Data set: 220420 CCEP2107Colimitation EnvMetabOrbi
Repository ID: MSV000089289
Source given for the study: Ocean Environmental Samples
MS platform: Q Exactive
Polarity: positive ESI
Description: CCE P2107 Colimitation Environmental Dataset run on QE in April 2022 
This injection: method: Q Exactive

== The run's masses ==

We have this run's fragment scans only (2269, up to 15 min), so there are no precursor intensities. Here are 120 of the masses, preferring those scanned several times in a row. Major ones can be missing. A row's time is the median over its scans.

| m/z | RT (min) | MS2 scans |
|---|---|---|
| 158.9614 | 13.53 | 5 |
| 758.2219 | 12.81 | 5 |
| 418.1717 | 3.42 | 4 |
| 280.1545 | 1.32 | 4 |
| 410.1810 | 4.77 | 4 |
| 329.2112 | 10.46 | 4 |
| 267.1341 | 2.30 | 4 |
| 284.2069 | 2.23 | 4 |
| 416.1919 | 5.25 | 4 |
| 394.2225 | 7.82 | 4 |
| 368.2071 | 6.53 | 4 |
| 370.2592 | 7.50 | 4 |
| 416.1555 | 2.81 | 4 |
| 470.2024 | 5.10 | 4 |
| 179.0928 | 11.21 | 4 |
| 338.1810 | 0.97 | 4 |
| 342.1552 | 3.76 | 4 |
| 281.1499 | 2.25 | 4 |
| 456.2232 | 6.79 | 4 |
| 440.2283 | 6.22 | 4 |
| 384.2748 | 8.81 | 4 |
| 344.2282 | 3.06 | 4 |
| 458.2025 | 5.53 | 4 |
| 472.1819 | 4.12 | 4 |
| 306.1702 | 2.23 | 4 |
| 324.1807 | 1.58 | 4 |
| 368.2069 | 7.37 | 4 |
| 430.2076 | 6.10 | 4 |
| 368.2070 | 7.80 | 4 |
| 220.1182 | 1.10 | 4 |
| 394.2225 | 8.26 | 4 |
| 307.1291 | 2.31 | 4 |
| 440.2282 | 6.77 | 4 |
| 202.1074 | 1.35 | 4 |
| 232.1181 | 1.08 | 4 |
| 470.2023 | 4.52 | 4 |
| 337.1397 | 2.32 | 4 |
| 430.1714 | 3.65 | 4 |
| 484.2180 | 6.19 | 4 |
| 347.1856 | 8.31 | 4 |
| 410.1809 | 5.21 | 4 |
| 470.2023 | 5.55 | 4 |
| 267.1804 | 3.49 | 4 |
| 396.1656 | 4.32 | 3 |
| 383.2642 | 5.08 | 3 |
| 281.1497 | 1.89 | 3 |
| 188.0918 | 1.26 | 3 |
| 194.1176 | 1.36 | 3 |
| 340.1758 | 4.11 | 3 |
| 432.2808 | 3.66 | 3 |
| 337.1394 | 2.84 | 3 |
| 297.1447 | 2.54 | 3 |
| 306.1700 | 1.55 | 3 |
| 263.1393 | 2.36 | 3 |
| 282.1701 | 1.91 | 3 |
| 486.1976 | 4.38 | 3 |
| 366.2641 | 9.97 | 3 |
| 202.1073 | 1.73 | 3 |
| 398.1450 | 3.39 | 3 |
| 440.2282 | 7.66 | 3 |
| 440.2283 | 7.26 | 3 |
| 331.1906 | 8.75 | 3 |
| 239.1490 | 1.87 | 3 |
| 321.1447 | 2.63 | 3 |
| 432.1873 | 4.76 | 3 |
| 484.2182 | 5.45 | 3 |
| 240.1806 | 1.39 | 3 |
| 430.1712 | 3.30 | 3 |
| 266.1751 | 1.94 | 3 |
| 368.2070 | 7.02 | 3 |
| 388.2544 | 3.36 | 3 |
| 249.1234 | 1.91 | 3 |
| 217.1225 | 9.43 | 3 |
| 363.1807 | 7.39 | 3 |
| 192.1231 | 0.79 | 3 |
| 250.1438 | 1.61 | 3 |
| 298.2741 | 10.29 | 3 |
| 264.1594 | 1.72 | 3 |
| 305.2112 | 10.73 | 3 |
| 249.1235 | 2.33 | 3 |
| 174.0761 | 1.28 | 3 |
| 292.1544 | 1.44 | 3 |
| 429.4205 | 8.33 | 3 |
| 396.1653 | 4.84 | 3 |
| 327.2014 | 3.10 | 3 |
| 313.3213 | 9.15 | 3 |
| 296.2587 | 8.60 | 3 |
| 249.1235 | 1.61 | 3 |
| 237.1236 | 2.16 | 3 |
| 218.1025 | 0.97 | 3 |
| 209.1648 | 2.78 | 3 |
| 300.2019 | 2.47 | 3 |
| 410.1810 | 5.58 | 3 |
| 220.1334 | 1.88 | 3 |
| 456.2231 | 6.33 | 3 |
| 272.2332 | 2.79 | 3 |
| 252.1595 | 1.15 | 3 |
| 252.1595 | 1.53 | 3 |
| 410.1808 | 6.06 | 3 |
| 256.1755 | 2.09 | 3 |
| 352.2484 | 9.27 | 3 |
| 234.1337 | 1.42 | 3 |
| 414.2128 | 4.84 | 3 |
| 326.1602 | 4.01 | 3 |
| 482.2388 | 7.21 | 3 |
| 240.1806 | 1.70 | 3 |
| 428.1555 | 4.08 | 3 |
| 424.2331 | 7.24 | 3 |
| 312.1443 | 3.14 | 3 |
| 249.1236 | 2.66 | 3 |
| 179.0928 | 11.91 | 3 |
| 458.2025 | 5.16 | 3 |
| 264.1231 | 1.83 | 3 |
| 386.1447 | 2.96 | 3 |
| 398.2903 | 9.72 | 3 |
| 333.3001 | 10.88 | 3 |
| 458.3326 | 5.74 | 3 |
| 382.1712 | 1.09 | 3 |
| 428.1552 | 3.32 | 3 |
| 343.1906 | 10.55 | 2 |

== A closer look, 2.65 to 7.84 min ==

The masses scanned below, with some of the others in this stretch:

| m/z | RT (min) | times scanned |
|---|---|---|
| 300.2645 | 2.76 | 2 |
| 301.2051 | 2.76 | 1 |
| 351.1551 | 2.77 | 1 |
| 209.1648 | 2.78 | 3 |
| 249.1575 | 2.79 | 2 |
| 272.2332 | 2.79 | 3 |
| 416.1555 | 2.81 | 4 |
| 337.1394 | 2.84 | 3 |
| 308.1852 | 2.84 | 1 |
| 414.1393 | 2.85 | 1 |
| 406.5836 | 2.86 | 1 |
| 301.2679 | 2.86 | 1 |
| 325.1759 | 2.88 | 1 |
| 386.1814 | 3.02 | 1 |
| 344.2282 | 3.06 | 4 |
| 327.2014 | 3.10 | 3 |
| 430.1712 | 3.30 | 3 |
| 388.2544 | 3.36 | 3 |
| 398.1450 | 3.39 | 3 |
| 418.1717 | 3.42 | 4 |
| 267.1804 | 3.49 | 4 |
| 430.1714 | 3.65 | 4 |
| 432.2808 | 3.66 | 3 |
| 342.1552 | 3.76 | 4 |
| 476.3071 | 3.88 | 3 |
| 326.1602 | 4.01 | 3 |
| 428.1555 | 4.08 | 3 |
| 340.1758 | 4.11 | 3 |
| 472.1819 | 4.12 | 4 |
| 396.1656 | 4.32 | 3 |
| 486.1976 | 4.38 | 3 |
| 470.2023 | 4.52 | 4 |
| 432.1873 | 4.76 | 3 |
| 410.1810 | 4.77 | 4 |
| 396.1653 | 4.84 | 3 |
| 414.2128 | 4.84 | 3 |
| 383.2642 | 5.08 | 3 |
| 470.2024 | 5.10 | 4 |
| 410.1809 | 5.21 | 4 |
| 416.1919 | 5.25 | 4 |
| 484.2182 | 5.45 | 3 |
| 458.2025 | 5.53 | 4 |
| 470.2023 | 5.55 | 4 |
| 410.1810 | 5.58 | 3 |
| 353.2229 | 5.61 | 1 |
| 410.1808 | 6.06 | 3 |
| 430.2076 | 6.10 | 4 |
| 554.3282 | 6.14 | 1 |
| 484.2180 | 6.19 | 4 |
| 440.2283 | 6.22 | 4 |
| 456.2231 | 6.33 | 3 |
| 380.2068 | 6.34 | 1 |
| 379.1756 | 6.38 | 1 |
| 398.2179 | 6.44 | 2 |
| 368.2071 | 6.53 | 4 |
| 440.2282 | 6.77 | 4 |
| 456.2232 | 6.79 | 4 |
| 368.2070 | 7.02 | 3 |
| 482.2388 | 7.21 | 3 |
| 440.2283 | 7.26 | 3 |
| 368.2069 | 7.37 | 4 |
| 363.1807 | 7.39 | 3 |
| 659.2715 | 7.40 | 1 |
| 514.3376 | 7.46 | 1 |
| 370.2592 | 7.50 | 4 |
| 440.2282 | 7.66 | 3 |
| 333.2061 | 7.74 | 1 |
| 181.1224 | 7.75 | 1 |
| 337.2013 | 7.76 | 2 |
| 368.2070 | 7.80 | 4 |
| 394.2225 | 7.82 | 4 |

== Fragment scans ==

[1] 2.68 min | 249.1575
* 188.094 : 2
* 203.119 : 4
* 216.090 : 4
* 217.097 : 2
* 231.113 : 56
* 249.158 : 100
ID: Composition C12H22N2NaO2+; not identified further. This ion alone may not settle the call.

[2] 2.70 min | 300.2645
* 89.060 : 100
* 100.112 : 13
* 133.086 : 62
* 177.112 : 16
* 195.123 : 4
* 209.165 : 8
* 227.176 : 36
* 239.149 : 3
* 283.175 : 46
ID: Fragments with one fitting formula: 100.112 C6H14N+, 89.060 C4H9O2+. Often a marker: 89.060 (polyethylene glycol unit); isomers are possible. No formula scored well. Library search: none.

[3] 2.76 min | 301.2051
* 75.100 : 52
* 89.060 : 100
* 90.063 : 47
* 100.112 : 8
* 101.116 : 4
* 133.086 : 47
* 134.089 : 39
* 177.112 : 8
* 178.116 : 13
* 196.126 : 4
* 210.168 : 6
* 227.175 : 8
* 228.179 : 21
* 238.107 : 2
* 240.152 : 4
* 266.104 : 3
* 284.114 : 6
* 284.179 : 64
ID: Best ion formula, uncertain: C12H30NO7+. What was isolated is the M+1 isotope of that ion.

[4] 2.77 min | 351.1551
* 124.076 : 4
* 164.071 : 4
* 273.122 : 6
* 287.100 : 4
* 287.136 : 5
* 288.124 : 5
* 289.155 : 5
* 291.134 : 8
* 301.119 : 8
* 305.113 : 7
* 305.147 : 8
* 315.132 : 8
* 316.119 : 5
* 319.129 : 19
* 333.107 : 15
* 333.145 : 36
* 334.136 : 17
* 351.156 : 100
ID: Best ion formula, uncertain: C17H23N2O6+.
Annotated peaks: 124.076 C7H10NO+ | 164.071 C9H10NO2+ | 287.136 C13H21NO6+• | 288.124 C16H18NO4+ (loss of CH5NO2) | 289.155 C16H21N2O3+ (loss of CH2O3) | 291.134 C15H19N2O4+ (loss of C2H4O2) | 301.119 C16H17N2O4+ | 305.113 C15H17N2O5+ (loss of C2H6O) | 316.119 C17H18NO5+ (loss of H2O + NH3) | 319.129 C16H19N2O5+ (loss of CH4O) | 333.145 C17H21N2O5+ (loss of H2O) | 351.156 C17H23N2O6+ (precursor)

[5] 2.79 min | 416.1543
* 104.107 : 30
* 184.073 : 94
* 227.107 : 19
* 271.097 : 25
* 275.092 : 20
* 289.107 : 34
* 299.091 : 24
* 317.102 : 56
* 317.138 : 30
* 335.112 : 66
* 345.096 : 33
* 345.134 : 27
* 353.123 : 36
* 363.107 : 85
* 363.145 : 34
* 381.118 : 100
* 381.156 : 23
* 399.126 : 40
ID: Mass differences fit H2O + NH3 to 381.118. Fragments with one fitting formula: 104.107 C5H14NO+. Often a marker: 104.107 (choline); isomers are possible. Ranked ion formulas (unconfirmed): C18H26NO10+, score 0.14. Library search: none.

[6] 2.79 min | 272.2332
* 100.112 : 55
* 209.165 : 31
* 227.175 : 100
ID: Mass differences fit C2H7N to 227.175. Ranked ion formulas (unconfirmed): C14H30N3O2+, score 0.84. Top candidate: [M+H]+ of C14H29N3O2. If C14H30N3O2+: fragments: 227.175 C12H23N2O2+, 209.165 C12H21N2O+, 100.112 C6H14N+. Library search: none.

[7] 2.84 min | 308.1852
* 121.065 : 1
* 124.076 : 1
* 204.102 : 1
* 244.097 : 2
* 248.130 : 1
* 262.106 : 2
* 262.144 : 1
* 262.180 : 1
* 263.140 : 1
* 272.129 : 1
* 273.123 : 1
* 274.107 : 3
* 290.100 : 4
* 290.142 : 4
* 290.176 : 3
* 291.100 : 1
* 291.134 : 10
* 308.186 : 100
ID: Best ion formula, uncertain: C17H26NO4+. This ion alone may not settle the call.

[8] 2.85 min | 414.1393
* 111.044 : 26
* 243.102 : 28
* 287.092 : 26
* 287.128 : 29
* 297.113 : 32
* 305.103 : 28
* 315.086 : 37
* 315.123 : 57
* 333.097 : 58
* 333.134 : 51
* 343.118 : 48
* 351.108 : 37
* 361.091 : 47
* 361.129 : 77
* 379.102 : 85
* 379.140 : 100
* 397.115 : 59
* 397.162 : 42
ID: Composition C18H24NO10+; not identified further.
Annotated peaks: 111.044 C6H7O2+ | 243.102 C15H15O3+ | 287.092 C16H15O5+ | 287.128 C17H19O4+ | 305.103 C16H17O6+ | 315.086 C17H15O6+ | 333.097 C17H17O7+ | 351.108 C17H19O8+ (loss of CH5NO2) | 361.091 C18H17O8+ (loss of 2 H2O + NH3) | 379.102 C18H19O9+ (loss of H2O + NH3)

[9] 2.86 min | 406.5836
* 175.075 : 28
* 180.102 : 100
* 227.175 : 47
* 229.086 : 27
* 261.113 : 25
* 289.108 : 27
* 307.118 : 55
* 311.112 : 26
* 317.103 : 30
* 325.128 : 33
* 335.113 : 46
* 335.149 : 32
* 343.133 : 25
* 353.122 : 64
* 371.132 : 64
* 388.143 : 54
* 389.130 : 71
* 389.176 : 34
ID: No formula scored well. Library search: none.

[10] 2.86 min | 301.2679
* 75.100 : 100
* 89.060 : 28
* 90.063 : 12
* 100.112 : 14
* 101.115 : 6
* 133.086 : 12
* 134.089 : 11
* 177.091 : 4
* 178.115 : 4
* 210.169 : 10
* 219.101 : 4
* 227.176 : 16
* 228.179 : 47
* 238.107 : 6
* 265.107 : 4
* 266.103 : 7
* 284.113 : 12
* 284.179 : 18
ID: Fragments with one fitting formula: 100.112 C6H14N+, 89.060 C4H9O2+. Often a marker: 89.060 (polyethylene glycol unit); isomers are possible. No formula scored well. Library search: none.

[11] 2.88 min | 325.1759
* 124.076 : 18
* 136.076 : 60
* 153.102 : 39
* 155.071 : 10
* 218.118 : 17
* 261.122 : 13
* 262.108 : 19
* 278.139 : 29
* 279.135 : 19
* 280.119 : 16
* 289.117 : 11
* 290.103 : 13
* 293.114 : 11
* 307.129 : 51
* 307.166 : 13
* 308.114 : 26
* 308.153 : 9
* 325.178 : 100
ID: Mass differences fit H2O to 307.166, C2H7N to 280.119, C2H6O to 279.135. Fragments with one fitting formula: 155.071 C8H11O3+, 153.102 C8H13N2O+, 136.076 C8H10NO+, 124.076 C7H10NO+. Often a marker: 136.076 (tyrosine immonium); isomers are possible. No formula scored well. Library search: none.

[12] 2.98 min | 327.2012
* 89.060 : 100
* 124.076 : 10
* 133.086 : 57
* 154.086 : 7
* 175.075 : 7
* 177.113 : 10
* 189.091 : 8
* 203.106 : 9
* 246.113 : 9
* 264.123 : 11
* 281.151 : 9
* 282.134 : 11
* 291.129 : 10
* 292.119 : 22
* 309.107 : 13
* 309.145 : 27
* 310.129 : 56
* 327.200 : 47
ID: [M+H]+ of C14H30O8; best candidate, uncertain: heptaethylene glycol, OCCOCCOCCOCCOCCOCCOCCO. This scan alone may not settle the call.
Annotated peaks: 89.060 C4H9O2+ | 133.086 C6H13O3+ | 175.075 C11H11O2+ | 177.113 C8H17O4+ | 327.200 C14H31O8+ (precursor)
Candidates for C14H30O8 [M+H]+, with the chance of each: heptaethylene glycol, OCCOCCOCCOCCOCCOCCOCCO 58% | none of these 42%

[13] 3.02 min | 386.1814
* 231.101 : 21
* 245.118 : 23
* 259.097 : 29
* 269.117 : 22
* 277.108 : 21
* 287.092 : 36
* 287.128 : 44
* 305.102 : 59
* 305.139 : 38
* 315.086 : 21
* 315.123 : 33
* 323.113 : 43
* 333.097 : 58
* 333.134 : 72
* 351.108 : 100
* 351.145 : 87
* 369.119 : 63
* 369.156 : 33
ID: Ion C18H28NO8+, likely [M+NH4]+ of C18H24O8; structure open.
Annotated peaks: 245.118 C15H17O3+ | 259.097 C15H15O4+ | 269.117 C17H17O3+ | 277.108 C15H17O5+ | 287.092 C16H15O5+ | 287.128 C17H19O4+ | 305.102 C16H17O6+ | 305.139 C17H21O5+ | 315.123 C18H19O5+ | 323.113 C16H19O7+ | 333.134 C18H21O6+ (loss of 2 H2O + NH3) | 351.145 C18H23O7+ (loss of H2O + NH3)

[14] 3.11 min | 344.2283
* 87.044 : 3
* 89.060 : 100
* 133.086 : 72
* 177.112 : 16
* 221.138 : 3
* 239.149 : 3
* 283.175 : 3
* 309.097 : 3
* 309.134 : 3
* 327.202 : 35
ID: Comes out with scan 12, and the two masses fit one molecule, C14H30O8, as [M+H]+ there and [M+NH4]+ here. [M+NH4]+ of C14H30O8: heptaethylene glycol, OCCOCCOCCOCCOCCOCCOCCO.
Annotated peaks: 89.060 C4H9O2+ (*CCOCCO) | 133.086 C6H13O3+ (*CCOCCOCCO) | 177.112 C8H17O4+ (*CCOCCOCCOCCO) | 327.202 C14H31O8+ (loss of NH3)
Candidates for C14H30O8 [M+NH4]+, with the chance of each: heptaethylene glycol, OCCOCCOCCOCCOCCOCCOCCO 96% | none of these 4%

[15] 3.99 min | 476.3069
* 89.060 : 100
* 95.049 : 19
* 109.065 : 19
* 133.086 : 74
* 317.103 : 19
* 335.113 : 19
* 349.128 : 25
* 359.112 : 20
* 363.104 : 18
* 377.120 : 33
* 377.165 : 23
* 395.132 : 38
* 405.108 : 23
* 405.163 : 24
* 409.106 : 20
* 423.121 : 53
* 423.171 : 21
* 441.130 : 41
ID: [M+NH4]+ of C20H42O11, probably decaethylene glycol, OCCOCCOCCOCCOCCOCCOCCOCCOCCOCCO. Much of the strong signal is not assigned to this ion.

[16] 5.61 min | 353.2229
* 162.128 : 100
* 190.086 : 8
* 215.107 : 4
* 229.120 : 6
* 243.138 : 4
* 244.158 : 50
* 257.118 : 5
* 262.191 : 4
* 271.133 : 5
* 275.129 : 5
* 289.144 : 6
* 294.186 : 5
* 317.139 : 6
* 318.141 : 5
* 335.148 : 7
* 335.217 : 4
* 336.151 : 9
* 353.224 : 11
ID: Best ion formula, uncertain: C22H29N2O2+.
Annotated peaks: 162.128 C11H16N+ | 190.086 C11H12NO2+ | 244.158 C15H20N2O+• | 294.186 C20H24NO+ (loss of C2H5NO) | 353.224 C22H29N2O2+ (precursor)

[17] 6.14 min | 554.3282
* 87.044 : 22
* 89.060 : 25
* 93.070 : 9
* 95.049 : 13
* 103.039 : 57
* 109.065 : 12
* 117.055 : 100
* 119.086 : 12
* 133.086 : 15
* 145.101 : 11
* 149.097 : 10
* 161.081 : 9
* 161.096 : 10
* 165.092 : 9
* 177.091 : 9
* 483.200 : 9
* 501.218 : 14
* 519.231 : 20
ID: Fragments with one fitting formula: 161.081 C7H13O4+, 149.097 C10H13O+, 145.101 C11H13+, 133.086 C6H13O3+, 119.086 C9H11+, 117.055 C5H9O3+, 109.065 C7H9O+, 103.039 C4H7O3+, 95.049 C6H7O+, 93.070 C7H9+, 89.060 C4H9O2+, 87.044 C4H7O2+. Often a marker: 133.086 (polyethylene glycol unit), 89.060 (polyethylene glycol unit); isomers are possible. No formula scored well. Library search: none.

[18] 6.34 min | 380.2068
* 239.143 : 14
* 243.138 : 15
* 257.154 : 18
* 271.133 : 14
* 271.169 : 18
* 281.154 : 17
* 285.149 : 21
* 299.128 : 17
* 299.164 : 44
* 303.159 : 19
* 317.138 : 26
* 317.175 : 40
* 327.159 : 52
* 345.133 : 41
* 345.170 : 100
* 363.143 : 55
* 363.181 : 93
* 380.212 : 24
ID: Ion C20H30NO6+, likely [M+NH4]+ of C20H26O6; structure open.
Annotated peaks: 239.143 C17H19O+ | 243.138 C16H19O2+ | 257.154 C17H21O2+ | 271.133 C17H19O3+ | 271.169 C18H23O2+ | 281.154 C19H21O2+ | 285.149 C18H21O3+ | 299.128 C18H19O4+ | 299.164 C19H23O3+ | 303.159 C18H23O4+ (loss of C2H7NO2) | 317.138 C18H21O5+ | 317.175 C19H25O4+ (loss of CH5NO2) | 327.159 C20H23O4+ (loss of 2 H2O + NH3) | 345.170 C20H25O5+ (loss of H2O + NH3) | 363.181 C20H27O6+ (loss of NH3)

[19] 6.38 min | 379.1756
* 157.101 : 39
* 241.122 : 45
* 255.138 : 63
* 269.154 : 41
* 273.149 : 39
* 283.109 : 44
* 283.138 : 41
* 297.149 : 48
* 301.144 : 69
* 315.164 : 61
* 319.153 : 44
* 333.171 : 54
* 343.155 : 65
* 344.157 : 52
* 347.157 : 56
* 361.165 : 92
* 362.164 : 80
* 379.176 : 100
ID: Composition C20H27O7+; not identified further.
Annotated peaks: 157.101 C12H13+ | 241.122 C16H17O2+ | 255.138 C17H19O2+ | 269.154 C18H21O2+ | 273.149 C17H21O3+ | 297.149 C19H21O3+ | 301.144 C18H21O4+ (loss of C2H6O3) | 333.171 C19H25O5+ (loss of CH2O2) | 343.155 C20H23O5+ (loss of 2 H2O) | 361.165 C20H25O6+ (loss of H2O) | 379.176 C20H27O7+ (precursor)

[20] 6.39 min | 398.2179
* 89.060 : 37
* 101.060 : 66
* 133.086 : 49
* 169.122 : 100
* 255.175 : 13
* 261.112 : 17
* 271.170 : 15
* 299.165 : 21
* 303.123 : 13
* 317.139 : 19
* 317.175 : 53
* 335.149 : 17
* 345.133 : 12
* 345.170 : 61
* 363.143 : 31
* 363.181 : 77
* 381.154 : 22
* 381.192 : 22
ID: Ion C20H32NO7+, likely [M+NH4]+ of C20H28O7; structure open.
Annotated peaks: 89.060 C4H9O2+ | 101.060 C5H9O2+ | 133.086 C6H13O3+ | 169.122 C10H17O2+ | 255.175 C18H23O+ | 271.170 C18H23O2+ | 299.165 C19H23O3+ | 303.123 C17H19O5+ | 317.139 C18H21O5+ | 317.175 C19H25O4+ | 335.149 C18H23O6+ | 345.170 C20H25O5+ (loss of 2 H2O + NH3) | 363.181 C20H27O6+ (loss of H2O + NH3) | 381.192 C20H29O7+ (loss of NH3)

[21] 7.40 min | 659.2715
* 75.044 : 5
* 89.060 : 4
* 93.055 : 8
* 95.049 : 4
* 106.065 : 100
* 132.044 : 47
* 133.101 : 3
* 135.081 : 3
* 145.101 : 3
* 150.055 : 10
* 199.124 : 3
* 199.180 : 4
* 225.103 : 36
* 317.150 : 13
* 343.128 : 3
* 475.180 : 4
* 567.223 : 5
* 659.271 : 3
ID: Ion C35H39N4O9+, likely [M+H]+ of C35H38N4O9; structure open.
Annotated peaks: 75.044 C3H7O2+ | 93.055 C3H9O3+ | 106.065 C7H8N+ | 132.044 C8H6NO+ | 150.055 C8H8NO2+ | 199.180 C11H23N2O+ | 225.103 C14H13N2O+ | 317.150 C17H21N2O4+ | 659.271 C35H39N4O9+ (precursor)
Candidates for C35H38N4O9 [M+H]+, with the chance of each: O=C(Nc1ccc(Cc2ccc(NC(=O)OCC(O)CO)cc2)cc1)Nc1ccc(Cc2ccc(NC(=O)OCC(O)CO)cc2)cc1 (in silico) 20% | none of these 80%

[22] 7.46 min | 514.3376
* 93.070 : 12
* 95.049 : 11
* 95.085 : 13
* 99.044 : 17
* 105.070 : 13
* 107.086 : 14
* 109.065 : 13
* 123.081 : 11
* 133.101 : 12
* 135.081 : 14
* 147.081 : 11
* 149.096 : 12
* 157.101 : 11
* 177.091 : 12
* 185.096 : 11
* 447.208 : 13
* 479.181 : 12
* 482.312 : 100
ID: Best ion formula, uncertain: C27H48NO8+.
Annotated peaks: 93.070 C7H9+ | 95.049 C6H7O+ | 95.085 C7H11+ | 99.044 C5H7O2+ | 105.070 C8H9+ | 107.086 C8H11+ | 109.065 C7H9O+ | 123.081 C8H11O+ | 133.101 C10H13+ | 135.081 C9H11O+ | 147.081 C10H11O+ | 149.096 C10H13O+ | 157.101 C12H13+ | 177.091 C11H13O2+ | 185.096 C13H13O+ | 482.312 C26H44NO7+ (loss of CH4O)

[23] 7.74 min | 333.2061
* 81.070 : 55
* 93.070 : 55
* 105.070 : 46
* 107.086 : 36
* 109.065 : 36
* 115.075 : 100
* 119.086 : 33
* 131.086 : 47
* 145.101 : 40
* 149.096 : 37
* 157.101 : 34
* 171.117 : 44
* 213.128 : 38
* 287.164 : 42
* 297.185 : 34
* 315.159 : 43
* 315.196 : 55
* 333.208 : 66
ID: Composition C20H29O4+; not identified further.
Annotated peaks: 81.070 C6H9+ | 93.070 C7H9+ | 105.070 C8H9+ | 107.086 C8H11+ | 109.065 C7H9O+ | 115.075 C6H11O2+ | 119.086 C9H11+ | 131.086 C10H11+ | 145.101 C11H13+ | 149.096 C10H13O+ | 157.101 C12H13+ | 171.117 C13H15+ | 213.128 C15H17O+ | 287.164 C18H23O3+ (loss of C2H6O) | 297.185 C20H25O2+ (loss of 2 H2O) | 315.196 C20H27O3+ (loss of H2O) | 333.208 C20H29O4+ (precursor)

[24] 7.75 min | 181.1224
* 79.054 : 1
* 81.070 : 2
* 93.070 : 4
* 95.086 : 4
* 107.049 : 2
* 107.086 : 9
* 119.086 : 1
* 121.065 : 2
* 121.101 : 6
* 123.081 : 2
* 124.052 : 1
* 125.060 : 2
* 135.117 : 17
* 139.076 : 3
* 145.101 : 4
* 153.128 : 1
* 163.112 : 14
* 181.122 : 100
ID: C11H16O2, seen as [M+H]+. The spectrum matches Dihydroactinidiolide, CC1(C)CCCC2(C)OC(=O)C=C12 (MSI level 2). Regioisomers cannot be ruled out by MS2.
Annotated peaks: 79.054 C6H7+ | 81.070 C6H9+ | 93.070 C7H9+ (loss of C4H8O2) | 95.086 C7H11+ (loss of C4H6O2) | 107.049 C7H7O+ (loss of C4H10O) | 107.086 C8H11+ (loss of C3H6O2) | 119.086 C9H11+ (loss of C2H6O2) | 121.065 C8H9O+ (loss of C3H8O) | 121.101 C9H13+ (loss of C2H4O2) | 123.081 C8H11O+ (loss of C3H6O) | 125.060 C7H9O2+ (loss of C4H8) | 135.117 C10H15+ (loss of CH2O2) | 139.076 C8H11O2+ (loss of C3H6) | 145.101 C11H13+ (loss of 2 H2O) | 153.128 C10H17O+ (loss of CO) | 163.112 C11H15O+ (loss of H2O) | 181.122 C11H17O2+ (precursor)

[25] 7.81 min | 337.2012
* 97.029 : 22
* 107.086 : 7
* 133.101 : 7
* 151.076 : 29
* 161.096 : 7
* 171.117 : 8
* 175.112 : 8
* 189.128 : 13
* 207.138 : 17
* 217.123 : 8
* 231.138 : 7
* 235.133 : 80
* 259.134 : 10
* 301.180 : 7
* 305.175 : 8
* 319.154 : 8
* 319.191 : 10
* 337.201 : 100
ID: Composition C19H29O5+; not identified further.
Annotated peaks: 97.029 C5H5O2+ | 107.086 C8H11+ | 133.101 C10H13+ | 151.076 C9H11O2+ | 161.096 C11H13O+ | 171.117 C13H15+ | 175.112 C12H15O+ | 189.128 C13H17O+ | 207.138 C13H19O2+ | 217.123 C14H17O2+ | 231.138 C15H19O2+ | 235.133 C14H19O3+ | 259.134 C16H19O3+ | 301.180 C19H25O3+ (loss of 2 H2O) | 305.175 C18H25O4+ (loss of CH4O) | 319.191 C19H27O4+ (loss of H2O) | 337.201 C19H29O5+ (precursor)

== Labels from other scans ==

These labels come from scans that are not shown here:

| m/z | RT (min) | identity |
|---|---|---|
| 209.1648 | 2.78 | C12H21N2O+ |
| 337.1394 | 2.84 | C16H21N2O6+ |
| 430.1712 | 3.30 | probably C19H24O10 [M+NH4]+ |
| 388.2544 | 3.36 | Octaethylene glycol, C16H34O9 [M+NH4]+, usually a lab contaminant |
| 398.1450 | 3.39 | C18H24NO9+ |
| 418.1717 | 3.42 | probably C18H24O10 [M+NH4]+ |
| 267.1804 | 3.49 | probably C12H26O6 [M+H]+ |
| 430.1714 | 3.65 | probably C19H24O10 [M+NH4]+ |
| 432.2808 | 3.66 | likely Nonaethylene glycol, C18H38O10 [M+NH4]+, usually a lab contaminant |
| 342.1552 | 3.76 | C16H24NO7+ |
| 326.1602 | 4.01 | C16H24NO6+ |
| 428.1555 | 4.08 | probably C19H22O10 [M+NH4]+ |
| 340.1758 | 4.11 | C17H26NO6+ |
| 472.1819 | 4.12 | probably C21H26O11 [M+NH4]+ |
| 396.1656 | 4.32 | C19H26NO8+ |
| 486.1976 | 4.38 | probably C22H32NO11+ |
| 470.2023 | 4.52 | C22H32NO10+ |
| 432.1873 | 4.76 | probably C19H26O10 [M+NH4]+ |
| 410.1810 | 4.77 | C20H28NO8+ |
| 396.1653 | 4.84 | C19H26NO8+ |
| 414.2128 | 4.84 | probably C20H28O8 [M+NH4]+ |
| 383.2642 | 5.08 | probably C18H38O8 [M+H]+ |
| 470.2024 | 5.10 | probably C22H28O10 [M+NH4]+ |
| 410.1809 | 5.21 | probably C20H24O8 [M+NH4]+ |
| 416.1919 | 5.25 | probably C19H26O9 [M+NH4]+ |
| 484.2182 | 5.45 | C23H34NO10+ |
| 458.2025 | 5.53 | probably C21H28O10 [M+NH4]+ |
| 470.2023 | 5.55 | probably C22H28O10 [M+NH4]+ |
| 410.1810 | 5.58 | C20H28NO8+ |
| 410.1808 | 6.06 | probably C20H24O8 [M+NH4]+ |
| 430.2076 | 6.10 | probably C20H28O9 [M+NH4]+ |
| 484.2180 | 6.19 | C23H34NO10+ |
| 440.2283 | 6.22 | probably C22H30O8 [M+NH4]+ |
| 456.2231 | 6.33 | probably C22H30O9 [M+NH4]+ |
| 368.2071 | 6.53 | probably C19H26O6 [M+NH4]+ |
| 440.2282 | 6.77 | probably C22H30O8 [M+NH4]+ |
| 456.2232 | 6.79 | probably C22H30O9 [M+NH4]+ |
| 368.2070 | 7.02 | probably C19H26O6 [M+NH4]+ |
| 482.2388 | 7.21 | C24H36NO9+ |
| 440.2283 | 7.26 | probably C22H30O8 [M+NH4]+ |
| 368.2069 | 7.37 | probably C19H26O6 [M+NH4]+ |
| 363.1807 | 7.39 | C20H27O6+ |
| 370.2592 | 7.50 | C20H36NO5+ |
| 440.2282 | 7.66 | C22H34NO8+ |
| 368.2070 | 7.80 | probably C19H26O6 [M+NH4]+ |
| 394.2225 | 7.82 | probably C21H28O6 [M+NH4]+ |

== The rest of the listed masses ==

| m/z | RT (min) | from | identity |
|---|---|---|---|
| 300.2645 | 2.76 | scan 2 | no label |
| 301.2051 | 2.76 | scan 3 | perhaps an isotope peak of C12H30NO7+ |
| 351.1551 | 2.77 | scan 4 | tentatively C17H23N2O6+ |
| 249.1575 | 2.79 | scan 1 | probably C12H22N2NaO2+ |
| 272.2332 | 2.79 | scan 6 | no label |
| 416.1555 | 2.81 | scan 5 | no label |
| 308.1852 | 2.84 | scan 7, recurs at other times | tentatively C17H26NO4+ (perhaps background, or a peak's tail) |
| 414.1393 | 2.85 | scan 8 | C18H24NO10+ |
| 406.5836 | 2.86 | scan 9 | no label |
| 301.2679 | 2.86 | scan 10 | no label |
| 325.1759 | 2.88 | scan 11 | no label |
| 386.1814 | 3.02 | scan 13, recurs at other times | probably C18H24O8 [M+NH4]+ (perhaps background, or a peak's tail) |
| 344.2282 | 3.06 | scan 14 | heptaethylene glycol, C14H30O8 [M+NH4]+, usually a lab contaminant |
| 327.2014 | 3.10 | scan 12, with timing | probably [M+H]+ of the molecule that gives 344.2282 (heptaethylene glycol), usually a lab contaminant |
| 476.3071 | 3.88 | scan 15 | likely decaethylene glycol, C20H42O11 [M+NH4]+ (the spectrum may be mixed), usually a lab contaminant |
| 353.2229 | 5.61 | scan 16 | tentatively C22H29N2O2+ |
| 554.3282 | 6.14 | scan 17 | no label |
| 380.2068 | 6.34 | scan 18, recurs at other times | probably C20H26O6 [M+NH4]+ (perhaps background, or a peak's tail) |
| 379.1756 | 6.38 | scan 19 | C20H27O7+ |
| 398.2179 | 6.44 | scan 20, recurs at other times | probably C20H28O7 [M+NH4]+ (perhaps background, or a peak's tail) |
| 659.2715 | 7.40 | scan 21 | probably C35H38N4O9 [M+H]+ |
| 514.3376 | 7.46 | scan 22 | tentatively C27H48NO8+ |
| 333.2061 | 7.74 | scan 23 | C20H29O4+ |
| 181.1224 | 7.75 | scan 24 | putatively Dihydroactinidiolide, C11H16O2 [M+H]+ |
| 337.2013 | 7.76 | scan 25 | C19H29O5+ |

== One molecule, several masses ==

- At 3.06 min, 2 masses probably come from one molecule, heptaethylene glycol (C14H30O8), usually a lab contaminant: 344.2282 [M+NH4]+ and 327.2014 [M+H]+.